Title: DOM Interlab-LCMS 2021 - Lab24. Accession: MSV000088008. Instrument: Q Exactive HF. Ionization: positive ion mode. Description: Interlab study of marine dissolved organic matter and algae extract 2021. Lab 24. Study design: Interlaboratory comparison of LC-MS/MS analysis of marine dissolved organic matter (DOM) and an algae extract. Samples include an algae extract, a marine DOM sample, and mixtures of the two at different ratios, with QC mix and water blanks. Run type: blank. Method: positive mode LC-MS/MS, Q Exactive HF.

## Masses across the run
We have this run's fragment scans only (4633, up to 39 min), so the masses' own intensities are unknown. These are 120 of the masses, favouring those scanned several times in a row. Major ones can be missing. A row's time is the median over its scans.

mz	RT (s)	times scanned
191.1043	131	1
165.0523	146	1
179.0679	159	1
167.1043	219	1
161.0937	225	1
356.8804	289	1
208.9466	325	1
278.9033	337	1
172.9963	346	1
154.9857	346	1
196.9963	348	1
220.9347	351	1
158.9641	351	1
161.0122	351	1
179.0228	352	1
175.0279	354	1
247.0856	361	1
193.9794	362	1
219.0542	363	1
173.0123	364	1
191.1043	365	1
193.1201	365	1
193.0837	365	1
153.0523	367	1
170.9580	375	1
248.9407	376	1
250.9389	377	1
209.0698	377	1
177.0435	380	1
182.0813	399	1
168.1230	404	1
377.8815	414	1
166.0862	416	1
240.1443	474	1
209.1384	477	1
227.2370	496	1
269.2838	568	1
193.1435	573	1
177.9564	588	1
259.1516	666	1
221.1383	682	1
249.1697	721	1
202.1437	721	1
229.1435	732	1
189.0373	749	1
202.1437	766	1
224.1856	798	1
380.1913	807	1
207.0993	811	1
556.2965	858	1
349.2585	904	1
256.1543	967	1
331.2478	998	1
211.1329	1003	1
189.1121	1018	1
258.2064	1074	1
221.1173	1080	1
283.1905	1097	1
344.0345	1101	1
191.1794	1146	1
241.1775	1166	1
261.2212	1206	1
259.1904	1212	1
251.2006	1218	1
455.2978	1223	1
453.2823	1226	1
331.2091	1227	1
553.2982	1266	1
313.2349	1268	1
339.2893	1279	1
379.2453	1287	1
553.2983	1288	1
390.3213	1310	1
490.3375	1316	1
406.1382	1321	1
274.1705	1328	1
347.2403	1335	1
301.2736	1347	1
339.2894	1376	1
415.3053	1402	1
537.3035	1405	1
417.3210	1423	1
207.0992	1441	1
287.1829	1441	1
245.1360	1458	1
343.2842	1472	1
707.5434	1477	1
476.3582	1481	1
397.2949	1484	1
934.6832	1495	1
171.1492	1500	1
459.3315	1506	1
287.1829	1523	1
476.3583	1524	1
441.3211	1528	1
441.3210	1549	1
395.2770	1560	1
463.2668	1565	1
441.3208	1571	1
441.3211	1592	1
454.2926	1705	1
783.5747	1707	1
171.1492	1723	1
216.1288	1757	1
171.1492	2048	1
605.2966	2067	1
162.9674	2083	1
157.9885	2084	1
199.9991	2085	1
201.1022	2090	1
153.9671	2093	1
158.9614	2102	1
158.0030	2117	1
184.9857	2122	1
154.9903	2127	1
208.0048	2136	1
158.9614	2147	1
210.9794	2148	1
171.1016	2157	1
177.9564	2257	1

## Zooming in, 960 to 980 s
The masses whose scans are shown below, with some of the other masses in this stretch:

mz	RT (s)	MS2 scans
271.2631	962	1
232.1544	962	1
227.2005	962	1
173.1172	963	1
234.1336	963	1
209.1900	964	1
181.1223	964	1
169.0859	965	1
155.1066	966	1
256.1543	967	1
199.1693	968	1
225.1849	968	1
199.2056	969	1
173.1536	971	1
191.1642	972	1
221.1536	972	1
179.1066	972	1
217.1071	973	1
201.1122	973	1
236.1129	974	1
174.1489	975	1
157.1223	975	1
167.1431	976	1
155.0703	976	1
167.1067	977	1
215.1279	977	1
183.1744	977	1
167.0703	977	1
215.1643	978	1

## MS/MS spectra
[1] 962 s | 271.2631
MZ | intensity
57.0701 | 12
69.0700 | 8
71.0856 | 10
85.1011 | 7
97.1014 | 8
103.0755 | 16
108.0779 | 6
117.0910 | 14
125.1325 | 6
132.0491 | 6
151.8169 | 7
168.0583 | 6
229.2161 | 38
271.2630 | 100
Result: Likely formula C17H34O2 ([M+H]+, ion C17H35O2+).
Ranked candidates for C17H34O2 [M+H]+:
  Isopropyl myristate, CCCCCCCCCCCCCC(=O)OC(C)C, p=0.19
  Propyl tetradecanoate, CCCCCCCCCCCCCC(=O)OCCC, p=0.06
  something else, p=0.75
Fragment ions:
  57.0701: C4H9+
  69.0700: C5H9+
  71.0856: C5H11+
  85.1011: C6H13+
  97.1014: C7H13+
  103.0755: C5H11O2+
  117.0910: C6H13O2+
  125.1325: C9H17+
  229.2161: C14H29O2+ (C3H6 lost)
  271.2630: precursor

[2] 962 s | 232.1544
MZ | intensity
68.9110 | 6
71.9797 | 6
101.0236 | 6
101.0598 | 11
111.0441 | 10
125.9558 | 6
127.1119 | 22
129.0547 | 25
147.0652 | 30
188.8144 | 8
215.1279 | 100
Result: Composition C11H22NO4+; not identified further.
Fragment ions:
  101.0236: C4H5O3+
  101.0598: C5H9O2+
  111.0441: C6H7O2+
  127.1119: C8H15O+
  129.0547: C6H9O3+
  147.0652: C6H11O4+ (C5H11N lost)
  215.1279: C11H19O4+ (NH3 lost)

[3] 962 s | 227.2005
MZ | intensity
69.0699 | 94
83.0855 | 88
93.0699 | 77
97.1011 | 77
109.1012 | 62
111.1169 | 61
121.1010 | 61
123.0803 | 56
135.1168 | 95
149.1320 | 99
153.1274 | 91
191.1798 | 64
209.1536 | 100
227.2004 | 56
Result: Likely formula C14H26O2 ([M+H]+, ion C14H27O2+).
Fragment ions:
  69.0699: C5H9+
  83.0855: C6H11+
  93.0699: C7H9+
  97.1011: C7H13+
  109.1012: C8H13+
  111.1169: C8H15+
  121.1010: C9H13+
  123.0803: C8H11O+
  149.1320: C11H17+
  153.1274: C10H17O+ (C4H10O lost)
  191.1798: C14H23+ (2 H2O lost)
  227.2004: precursor

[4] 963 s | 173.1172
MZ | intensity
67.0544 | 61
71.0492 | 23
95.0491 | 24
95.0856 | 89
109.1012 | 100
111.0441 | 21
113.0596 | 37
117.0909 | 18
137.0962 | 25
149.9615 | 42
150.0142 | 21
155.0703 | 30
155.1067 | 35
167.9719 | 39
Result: Composition C9H17O3+; not identified further.
Fragment ions:
  67.0544: C5H7+
  71.0492: C4H7O+
  95.0491: C6H7O+
  95.0856: C7H11+ (C2H6O3 lost)
  109.1012: C8H13+ (CH2O2 + H2O lost)
  111.0441: C6H7O2+
  113.0596: C6H9O2+ (C3H8O lost)
  117.0909: C6H13O2+ (C3H4O lost)
  137.0962: C9H13O+ (2 H2O lost)
  155.1067: C9H15O2+ (H2O lost)

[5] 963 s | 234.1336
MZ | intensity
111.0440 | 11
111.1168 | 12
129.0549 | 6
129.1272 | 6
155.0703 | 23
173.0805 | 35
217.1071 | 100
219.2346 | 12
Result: Composition C10H20NO5+; not identified further.
Fragment ions:
  111.0440: C6H7O2+
  111.1168: C8H15+
  129.0549: C6H9O3+
  129.1272: C8H17O+
  155.0703: C8H11O3+
  173.0805: C8H13O4+ (C2H7NO lost)
  217.1071: C10H17O5+ (NH3 lost)

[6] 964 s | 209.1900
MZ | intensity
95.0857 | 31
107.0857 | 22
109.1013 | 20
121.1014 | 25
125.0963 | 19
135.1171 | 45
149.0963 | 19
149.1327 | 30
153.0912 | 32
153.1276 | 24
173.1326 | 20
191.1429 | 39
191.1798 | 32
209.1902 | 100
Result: Composition C14H25O+; not identified further.
Fragment ions:
  95.0857: C7H11+
  107.0857: C8H11+
  109.1013: C8H13+
  121.1014: C9H13+ (C5H12O lost)
  125.0963: C8H13O+ (C6H12 lost)
  135.1171: C10H15+ (C4H10O lost)
  149.1327: C11H17+ (C3H8O lost)
  153.1276: C10H17O+ (C4H8 lost)
  191.1798: C14H23+ (H2O lost)
  209.1902: precursor

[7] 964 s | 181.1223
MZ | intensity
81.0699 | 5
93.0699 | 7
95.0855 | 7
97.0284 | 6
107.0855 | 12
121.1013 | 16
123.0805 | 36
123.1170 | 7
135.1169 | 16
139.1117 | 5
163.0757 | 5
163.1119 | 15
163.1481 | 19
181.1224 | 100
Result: Composition C11H17O2+; not identified further.
Fragment ions:
  81.0699: C6H9+
  93.0699: C7H9+ (C4H8O2 lost)
  95.0855: C7H11+ (C4H6O2 lost)
  97.0284: C5H5O2+ (C6H12 lost)
  107.0855: C8H11+ (C3H6O2 lost)
  121.1013: C9H13+ (C2H4O2 lost)
  123.0805: C8H11O+ (C3H6O lost)
  123.1170: C9H15+ (C2H2O2 lost)
  135.1169: C10H15+ (CH2O2 lost)
  139.1117: C9H15O+ (C2H2O lost)
  163.1119: C11H15O+ (H2O lost)
  181.1224: precursor

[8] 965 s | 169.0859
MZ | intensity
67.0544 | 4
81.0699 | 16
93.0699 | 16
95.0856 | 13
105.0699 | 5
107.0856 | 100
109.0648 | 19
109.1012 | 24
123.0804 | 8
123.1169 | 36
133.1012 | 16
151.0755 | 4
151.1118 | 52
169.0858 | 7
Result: Likely formula C9H12O3 ([M+H]+, ion C9H13O3+).
Fragment ions:
  67.0544: C5H7+
  81.0699: C6H9+ (C3H4O3 lost)
  93.0699: C7H9+ (C2H4O3 lost)
  95.0856: C7H11+ (C2H2O3 lost)
  105.0699: C8H9+ (CH2O2 + H2O lost)
  107.0856: C8H11+ (CH2O3 lost)
  109.0648: C7H9O+ (C2H4O2 lost)
  123.0804: C8H11O+ (CH2O2 lost)
  151.0755: C9H11O2+ (H2O lost)
  169.0858: precursor

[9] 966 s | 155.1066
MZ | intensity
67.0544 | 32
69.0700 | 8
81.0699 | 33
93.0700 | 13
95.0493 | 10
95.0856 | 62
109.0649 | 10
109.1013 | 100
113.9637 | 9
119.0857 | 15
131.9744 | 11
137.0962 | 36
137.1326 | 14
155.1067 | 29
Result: Composition C9H15O2+; not identified further.
Fragment ions:
  67.0544: C5H7+ (C4H8O2 lost)
  69.0700: C5H9+ (C4H6O2 lost)
  81.0699: C6H9+ (C3H6O2 lost)
  93.0700: C7H9+ (C2H6O2 lost)
  95.0493: C6H7O+ (C3H8O lost)
  95.0856: C7H11+ (C2H4O2 lost)
  109.0649: C7H9O+ (C2H6O lost)
  109.1013: C8H13+ (CH2O2 lost)
  119.0857: C9H11+ (2 H2O lost)
  137.0962: C9H13O+ (H2O lost)
  155.1067: precursor

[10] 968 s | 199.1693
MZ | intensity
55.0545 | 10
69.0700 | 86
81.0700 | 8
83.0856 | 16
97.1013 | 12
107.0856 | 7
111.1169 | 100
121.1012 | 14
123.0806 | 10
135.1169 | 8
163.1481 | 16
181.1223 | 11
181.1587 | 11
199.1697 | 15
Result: Composition C12H23O2+; not identified further.
Fragment ions:
  55.0545: C4H7+
  69.0700: C5H9+
  81.0700: C6H9+
  83.0856: C6H11+
  97.1013: C7H13+
  107.0856: C8H11+
  111.1169: C8H15+ (C4H8O2 lost)
  121.1012: C9H13+
  135.1169: C10H15+
  163.1481: C12H19+ (2 H2O lost)
  181.1587: C12H21O+ (H2O lost)
  199.1697: precursor

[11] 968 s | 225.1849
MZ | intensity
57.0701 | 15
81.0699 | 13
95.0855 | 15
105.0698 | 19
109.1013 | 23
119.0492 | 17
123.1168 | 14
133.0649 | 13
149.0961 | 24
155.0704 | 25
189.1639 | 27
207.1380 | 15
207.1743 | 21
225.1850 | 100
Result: Composition C14H25O2+; not identified further.
Fragment ions:
  57.0701: C4H9+
  81.0699: C6H9+
  95.0855: C7H11+
  105.0698: C8H9+
  109.1013: C8H13+
  123.1168: C9H15+
  189.1639: C14H21+ (2 H2O lost)
  207.1743: C14H23O+ (H2O lost)
  225.1850: precursor

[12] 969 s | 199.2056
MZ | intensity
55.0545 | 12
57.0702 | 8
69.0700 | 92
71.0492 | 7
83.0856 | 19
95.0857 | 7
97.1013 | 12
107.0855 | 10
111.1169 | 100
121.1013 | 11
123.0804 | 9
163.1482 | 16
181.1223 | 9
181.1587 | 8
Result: Likely formula C13H26O ([M+H]+, ion C13H27O+).
Fragment ions:
  55.0545: C4H7+
  57.0702: C4H9+
  69.0700: C5H9+
  71.0492: C4H7O+
  83.0856: C6H11+
  95.0857: C7H11+
  97.1013: C7H13+
  111.1169: C8H15+ (C5H12O lost)

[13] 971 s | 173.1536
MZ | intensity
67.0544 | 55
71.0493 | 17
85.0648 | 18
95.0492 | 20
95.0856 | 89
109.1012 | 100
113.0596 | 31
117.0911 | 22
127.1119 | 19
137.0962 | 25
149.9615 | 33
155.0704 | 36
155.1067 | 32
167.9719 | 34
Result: Likely formula C10H20O2 ([M+H]+, ion C10H21O2+).
Fragment ions:
  67.0544: C5H7+
  71.0493: C4H7O+
  85.0648: C5H9O+ (C5H12O lost)
  95.0856: C7H11+
  109.1012: C8H13+
  117.0911: C6H13O2+ (C4H8 lost)
  127.1119: C8H15O+ (C2H6O lost)

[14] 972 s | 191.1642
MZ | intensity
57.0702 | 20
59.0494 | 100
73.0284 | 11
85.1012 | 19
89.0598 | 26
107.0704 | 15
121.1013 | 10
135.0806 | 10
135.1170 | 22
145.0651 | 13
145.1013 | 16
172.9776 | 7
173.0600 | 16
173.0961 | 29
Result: Likely formula C10H22O3 ([M+H]+, ion C10H23O3+). Likely class: Organooxygen compounds.
Fragment ions:
  57.0702: C4H9+
  59.0494: C3H7O+
  73.0284: C3H5O2+
  85.1012: C6H13+
  89.0598: C4H9O2+
  107.0704: C4H11O3+ (C6H12 lost)
  121.1013: C9H13+

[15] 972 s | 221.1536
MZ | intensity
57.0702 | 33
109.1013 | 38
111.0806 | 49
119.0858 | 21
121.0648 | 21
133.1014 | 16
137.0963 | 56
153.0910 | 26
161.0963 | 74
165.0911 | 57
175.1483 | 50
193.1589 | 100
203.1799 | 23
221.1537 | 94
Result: Likely formula C14H20O2 ([M+H]+, ion C14H21O2+).
Ranked candidates for C14H20O2 [M+H]+:
  2,6-Di-tert-butyl-1,4-benzoquinone, CC(C)(C)C1=CC(=O)C=C(C(C)(C)C)C1=O, p=0.17
  3,5-Di-tert-butyl-o-benzoquinone, CC(C)(C)C1=CC(=O)C(=O)C(C(C)(C)C)=C1, p=0.07
  CC(C)(C)C1=CC(=O)C(C(C)(C)C)=CC1=O, p=0.05
  something else, p=0.71
Fragment ions:
  57.0702: C4H9+
  109.1013: C8H13+
  111.0806: C7H11O+
  119.0858: C9H11+
  121.0648: C8H9O+
  133.1014: C10H13+ (C4H8O2 lost)
  137.0963: C9H13O+ (C5H8O lost)
  153.0910: C9H13O2+ (C5H8 lost)
  161.0963: C11H13O+ (C3H8O lost)
  165.0911: C10H13O2+ (C4H8 lost)
  175.1483: C13H19+ (CH2O2 lost)
  193.1589: C13H21O+ (CO lost)
  221.1537: precursor

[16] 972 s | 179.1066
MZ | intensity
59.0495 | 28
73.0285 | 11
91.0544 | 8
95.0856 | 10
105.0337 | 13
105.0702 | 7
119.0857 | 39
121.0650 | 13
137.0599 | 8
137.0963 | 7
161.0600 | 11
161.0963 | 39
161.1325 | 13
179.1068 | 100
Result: Composition C11H15O2+; not identified further.
Fragment ions:
  59.0495: C3H7O+
  73.0285: C3H5O2+
  91.0544: C7H7+ (C4H8O2 lost)
  95.0856: C7H11+ (C4H4O2 lost)
  105.0337: C7H5O+ (C4H10O lost)
  105.0702: C8H9+ (C3H6O2 lost)
  119.0857: C9H11+ (C2H4O2 lost)
  121.0650: C8H9O+ (C3H6O lost)
  137.0599: C8H9O2+ (C3H6 lost)
  137.0963: C9H13O+ (C2H2O lost)
  161.0963: C11H13O+ (H2O lost)
  179.1068: precursor

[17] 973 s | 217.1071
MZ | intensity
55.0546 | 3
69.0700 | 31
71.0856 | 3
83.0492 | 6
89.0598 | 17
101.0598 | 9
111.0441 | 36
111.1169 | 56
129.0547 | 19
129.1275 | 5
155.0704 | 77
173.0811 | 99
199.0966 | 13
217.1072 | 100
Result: Tentative composition C10H17O5+.
Fragment ions:
  69.0700: C5H9+
  83.0492: C5H7O+
  89.0598: C4H9O2+
  101.0598: C5H9O2+
  111.0441: C6H7O2+
  111.1169: C8H15+
  129.0547: C6H9O3+ (C4H8O2 lost)
  129.1275: C8H17O+ (C2O4 lost)
  155.0704: C8H11O3+ (C2H6O2 lost)
  173.0811: C8H13O4+ (C2H4O lost)
  199.0966: C10H15O4+ (H2O lost)
  217.1072: precursor

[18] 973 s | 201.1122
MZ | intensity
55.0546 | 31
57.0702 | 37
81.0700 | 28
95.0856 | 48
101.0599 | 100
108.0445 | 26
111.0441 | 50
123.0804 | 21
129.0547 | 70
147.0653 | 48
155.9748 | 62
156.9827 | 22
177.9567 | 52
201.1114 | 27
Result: Composition C10H17O4+; not identified further.
Fragment ions:
  55.0546: C4H7+
  57.0702: C4H9+
  81.0700: C6H9+
  95.0856: C7H11+
  101.0599: C5H9O2+
  111.0441: C6H7O2+ (C4H10O2 lost)
  123.0804: C8H11O+ (C2H6O3 lost)
  129.0547: C6H9O3+ (C4H8O lost)
  147.0653: C6H11O4+ (C4H6 lost)
  201.1114: precursor

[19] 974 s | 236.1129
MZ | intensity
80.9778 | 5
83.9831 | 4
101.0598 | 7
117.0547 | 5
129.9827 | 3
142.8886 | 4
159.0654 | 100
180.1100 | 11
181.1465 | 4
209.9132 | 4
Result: Tentatively triacetin, CC(=O)OCC(COC(C)=O)OC(C)=O or a related isomer (C9H14O6, [M+NH4]+).
Ranked candidates for C9H14O6 [M+NH4]+:
  triacetin, CC(=O)OCC(COC(C)=O)OC(C)=O, p=0.38
  1,1-diacetyloxypropan-2-yl acetate, CC(=O)OC(C)C(OC(C)=O)OC(C)=O, p=0.08
  something else, p=0.54
Fragment ions:
  101.0598: C5H9O2+
  117.0547: C5H9O3+
  159.0654: C7H11O4+ (C2H7NO2 lost)

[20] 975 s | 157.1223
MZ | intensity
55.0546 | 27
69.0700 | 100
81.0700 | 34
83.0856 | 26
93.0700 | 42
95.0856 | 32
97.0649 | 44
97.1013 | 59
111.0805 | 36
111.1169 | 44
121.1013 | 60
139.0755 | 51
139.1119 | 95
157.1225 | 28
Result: Composition C9H17O2+; not identified further.
Fragment ions:
  55.0546: C4H7+
  69.0700: C5H9+ (C4H8O2 lost)
  81.0700: C6H9+ (C3H8O2 lost)
  83.0856: C6H11+ (C3H6O2 lost)
  93.0700: C7H9+
  95.0856: C7H11+ (C2H6O2 lost)
  97.0649: C6H9O+ (C3H8O lost)
  97.1013: C7H13+ (C2H4O2 lost)
  111.0805: C7H11O+ (C2H6O lost)
  111.1169: C8H15+ (CH2O2 lost)
  121.1013: C9H13+ (2 H2O lost)
  139.1119: C9H15O+ (H2O lost)
  157.1225: precursor

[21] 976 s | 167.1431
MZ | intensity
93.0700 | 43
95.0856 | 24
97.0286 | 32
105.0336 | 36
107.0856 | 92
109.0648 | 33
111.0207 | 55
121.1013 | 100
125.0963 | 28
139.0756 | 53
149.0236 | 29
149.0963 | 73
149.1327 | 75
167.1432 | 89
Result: Composition C11H19O+; not identified further.
Fragment ions:
  93.0700: C7H9+ (C4H10O lost)
  95.0856: C7H11+ (C4H8O lost)
  107.0856: C8H11+ (C3H8O lost)
  109.0648: C7H9O+ (C4H10 lost)
  121.1013: C9H13+ (C2H6O lost)
  125.0963: C8H13O+ (C3H6 lost)
  149.1327: C11H17+ (H2O lost)
  167.1432: precursor

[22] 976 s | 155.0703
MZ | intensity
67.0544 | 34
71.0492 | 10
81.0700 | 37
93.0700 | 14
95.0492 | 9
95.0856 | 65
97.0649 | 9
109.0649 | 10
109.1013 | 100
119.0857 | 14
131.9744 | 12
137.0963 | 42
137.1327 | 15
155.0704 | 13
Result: Likely formula C8H10O3 ([M+H]+, ion C8H11O3+).

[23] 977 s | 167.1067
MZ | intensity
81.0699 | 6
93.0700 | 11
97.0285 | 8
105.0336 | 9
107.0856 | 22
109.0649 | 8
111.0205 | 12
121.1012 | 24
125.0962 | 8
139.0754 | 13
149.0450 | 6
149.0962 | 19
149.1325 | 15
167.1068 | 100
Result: Composition C10H15O2+; not identified further. May be an in-source fragment.
Fragment ions:
  81.0699: C6H9+ (C4H6O2 lost)
  93.0700: C7H9+ (C3H6O2 lost)
  97.0285: C5H5O2+ (C5H10 lost)
  105.0336: C7H5O+
  107.0856: C8H11+ (C2H4O2 lost)
  109.0649: C7H9O+ (C3H6O lost)
  121.1012: C9H13+ (CH2O2 lost)
  125.0962: C8H13O+ (C2H2O lost)
  139.0754: C8H11O2+ (C2H4 lost)
  149.0962: C10H13O+ (H2O lost)
  167.1068: precursor

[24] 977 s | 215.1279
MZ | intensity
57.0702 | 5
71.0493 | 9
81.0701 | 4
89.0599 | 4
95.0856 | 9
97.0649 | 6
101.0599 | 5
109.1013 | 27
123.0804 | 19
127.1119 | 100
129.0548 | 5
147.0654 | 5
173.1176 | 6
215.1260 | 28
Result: Likely formula C11H18O4 ([M+H]+, ion C11H19O4+).
Fragment ions:
  57.0702: C4H9+
  71.0493: C4H7O+
  81.0701: C6H9+
  89.0599: C4H9O2+
  95.0856: C7H11+
  97.0649: C6H9O+
  101.0599: C5H9O2+
  109.1013: C8H13+
  123.0804: C8H11O+ (C3H8O3 lost)
  127.1119: C8H15O+ (C3H4O3 lost)
  129.0548: C6H9O3+ (C5H10O lost)
  147.0654: C6H11O4+ (C5H8 lost)
  173.1176: C9H17O3+ (C2H2O lost)
  215.1260: precursor

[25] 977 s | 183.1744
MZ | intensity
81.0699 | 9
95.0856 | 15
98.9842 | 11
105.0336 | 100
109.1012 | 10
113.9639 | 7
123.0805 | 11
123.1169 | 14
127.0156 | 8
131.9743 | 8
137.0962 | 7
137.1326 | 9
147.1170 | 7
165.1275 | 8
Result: Likely formula C12H22O ([M+H]+, ion C12H23O+). Much of the strong signal is not assigned to this ion.

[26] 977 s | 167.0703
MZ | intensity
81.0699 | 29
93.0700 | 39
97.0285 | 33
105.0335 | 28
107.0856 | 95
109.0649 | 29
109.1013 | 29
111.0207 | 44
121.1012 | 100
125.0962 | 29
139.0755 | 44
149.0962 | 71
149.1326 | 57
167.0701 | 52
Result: Likely formula C9H10O3 ([M+H]+, ion C9H11O3+).
Ranked candidates for C9H10O3 [M+H]+:
  3-phenyllactic acid, O=C(O)C(O)Cc1ccccc1, p=0.05
  COC(C(=O)O)c1ccccc1, p=0.05
  something else, p=0.90
Fragment ions:
  81.0699: C6H9+ (C3H2O3 lost)
  93.0700: C7H9+ (C2H2O3 lost)
  97.0285: C5H5O2+ (C4H6O lost)
  105.0335: C7H5O+ (C2H6O2 lost)
  109.0649: C7H9O+ (C2H2O2 lost)
  139.0755: C8H11O2+ (CO lost)
  167.0701: precursor

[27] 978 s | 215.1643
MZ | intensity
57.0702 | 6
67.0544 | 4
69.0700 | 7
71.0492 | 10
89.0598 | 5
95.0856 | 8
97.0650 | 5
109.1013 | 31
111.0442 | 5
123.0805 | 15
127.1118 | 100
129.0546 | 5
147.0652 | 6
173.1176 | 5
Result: Composition C12H23O3+; not identified further.
Fragment ions:
  57.0702: C4H9+
  67.0544: C5H7+
  69.0700: C5H9+
  71.0492: C4H7O+
  95.0856: C7H11+
  97.0650: C6H9O+
  109.1013: C8H13+
  111.0442: C6H7O2+
  127.1118: C8H15O+ (C4H8O2 lost)
  129.0546: C6H9O3+ (C6H14 lost)
  173.1176: C9H17O3+ (C3H6 lost)

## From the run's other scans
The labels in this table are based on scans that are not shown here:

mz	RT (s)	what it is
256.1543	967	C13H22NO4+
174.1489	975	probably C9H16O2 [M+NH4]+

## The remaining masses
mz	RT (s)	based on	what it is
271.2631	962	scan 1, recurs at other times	probably C17H34O2 [M+H]+ (perhaps background, or a peak's tail)
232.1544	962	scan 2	C11H22NO4+
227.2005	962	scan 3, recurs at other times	probably C14H26O2 [M+H]+ (perhaps background, or a peak's tail)
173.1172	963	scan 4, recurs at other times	C9H17O3+ (perhaps background, or a peak's tail)
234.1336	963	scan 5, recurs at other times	C10H20NO5+ (perhaps background, or a peak's tail)
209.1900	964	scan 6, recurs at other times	C14H25O+ (perhaps background, or a peak's tail)
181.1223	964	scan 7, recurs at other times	C11H17O2+ (perhaps background, or a peak's tail)
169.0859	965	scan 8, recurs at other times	probably C9H12O3 [M+H]+ (perhaps background, or a peak's tail)
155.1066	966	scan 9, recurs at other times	C9H15O2+ (perhaps background, or a peak's tail)
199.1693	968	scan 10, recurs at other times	C12H23O2+ (perhaps background, or a peak's tail)
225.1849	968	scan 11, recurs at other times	C14H25O2+ (perhaps background, or a peak's tail)
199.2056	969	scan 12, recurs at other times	probably C13H26O [M+H]+ (perhaps background, or a peak's tail)
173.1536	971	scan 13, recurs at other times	probably C10H20O2 [M+H]+ (perhaps background, or a peak's tail)
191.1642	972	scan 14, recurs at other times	probably C10H22O3 [M+H]+ (perhaps background, or a peak's tail)
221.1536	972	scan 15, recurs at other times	probably C14H20O2 [M+H]+ (perhaps background, or a peak's tail)
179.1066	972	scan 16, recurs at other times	C11H15O2+ (perhaps background, or a peak's tail)
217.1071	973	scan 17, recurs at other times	tentatively C10H17O5+ (perhaps background, or a peak's tail)
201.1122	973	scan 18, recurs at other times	C10H17O4+ (perhaps background, or a peak's tail)
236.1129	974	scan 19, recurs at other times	tentatively triacetin or an isomer, C9H14O6 [M+NH4]+ (perhaps background, or a peak's tail)
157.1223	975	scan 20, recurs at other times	C9H17O2+ (perhaps background, or a peak's tail)
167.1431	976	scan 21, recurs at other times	C11H19O+ (perhaps background, or a peak's tail)
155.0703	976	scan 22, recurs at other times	probably C8H10O3 [M+H]+ (perhaps background, or a peak's tail)
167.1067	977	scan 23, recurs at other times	C10H15O2+ (perhaps background, or a peak's tail)
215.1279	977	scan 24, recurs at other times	probably C11H18O4 [M+H]+ (perhaps background, or a peak's tail)
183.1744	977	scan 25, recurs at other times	probably C12H22O [M+H]+ (the spectrum may be mixed) (perhaps background, or a peak's tail)
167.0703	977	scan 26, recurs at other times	probably C9H10O3 [M+H]+ (perhaps background, or a peak's tail)
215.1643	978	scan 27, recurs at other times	C12H23O3+ (perhaps background, or a peak's tail)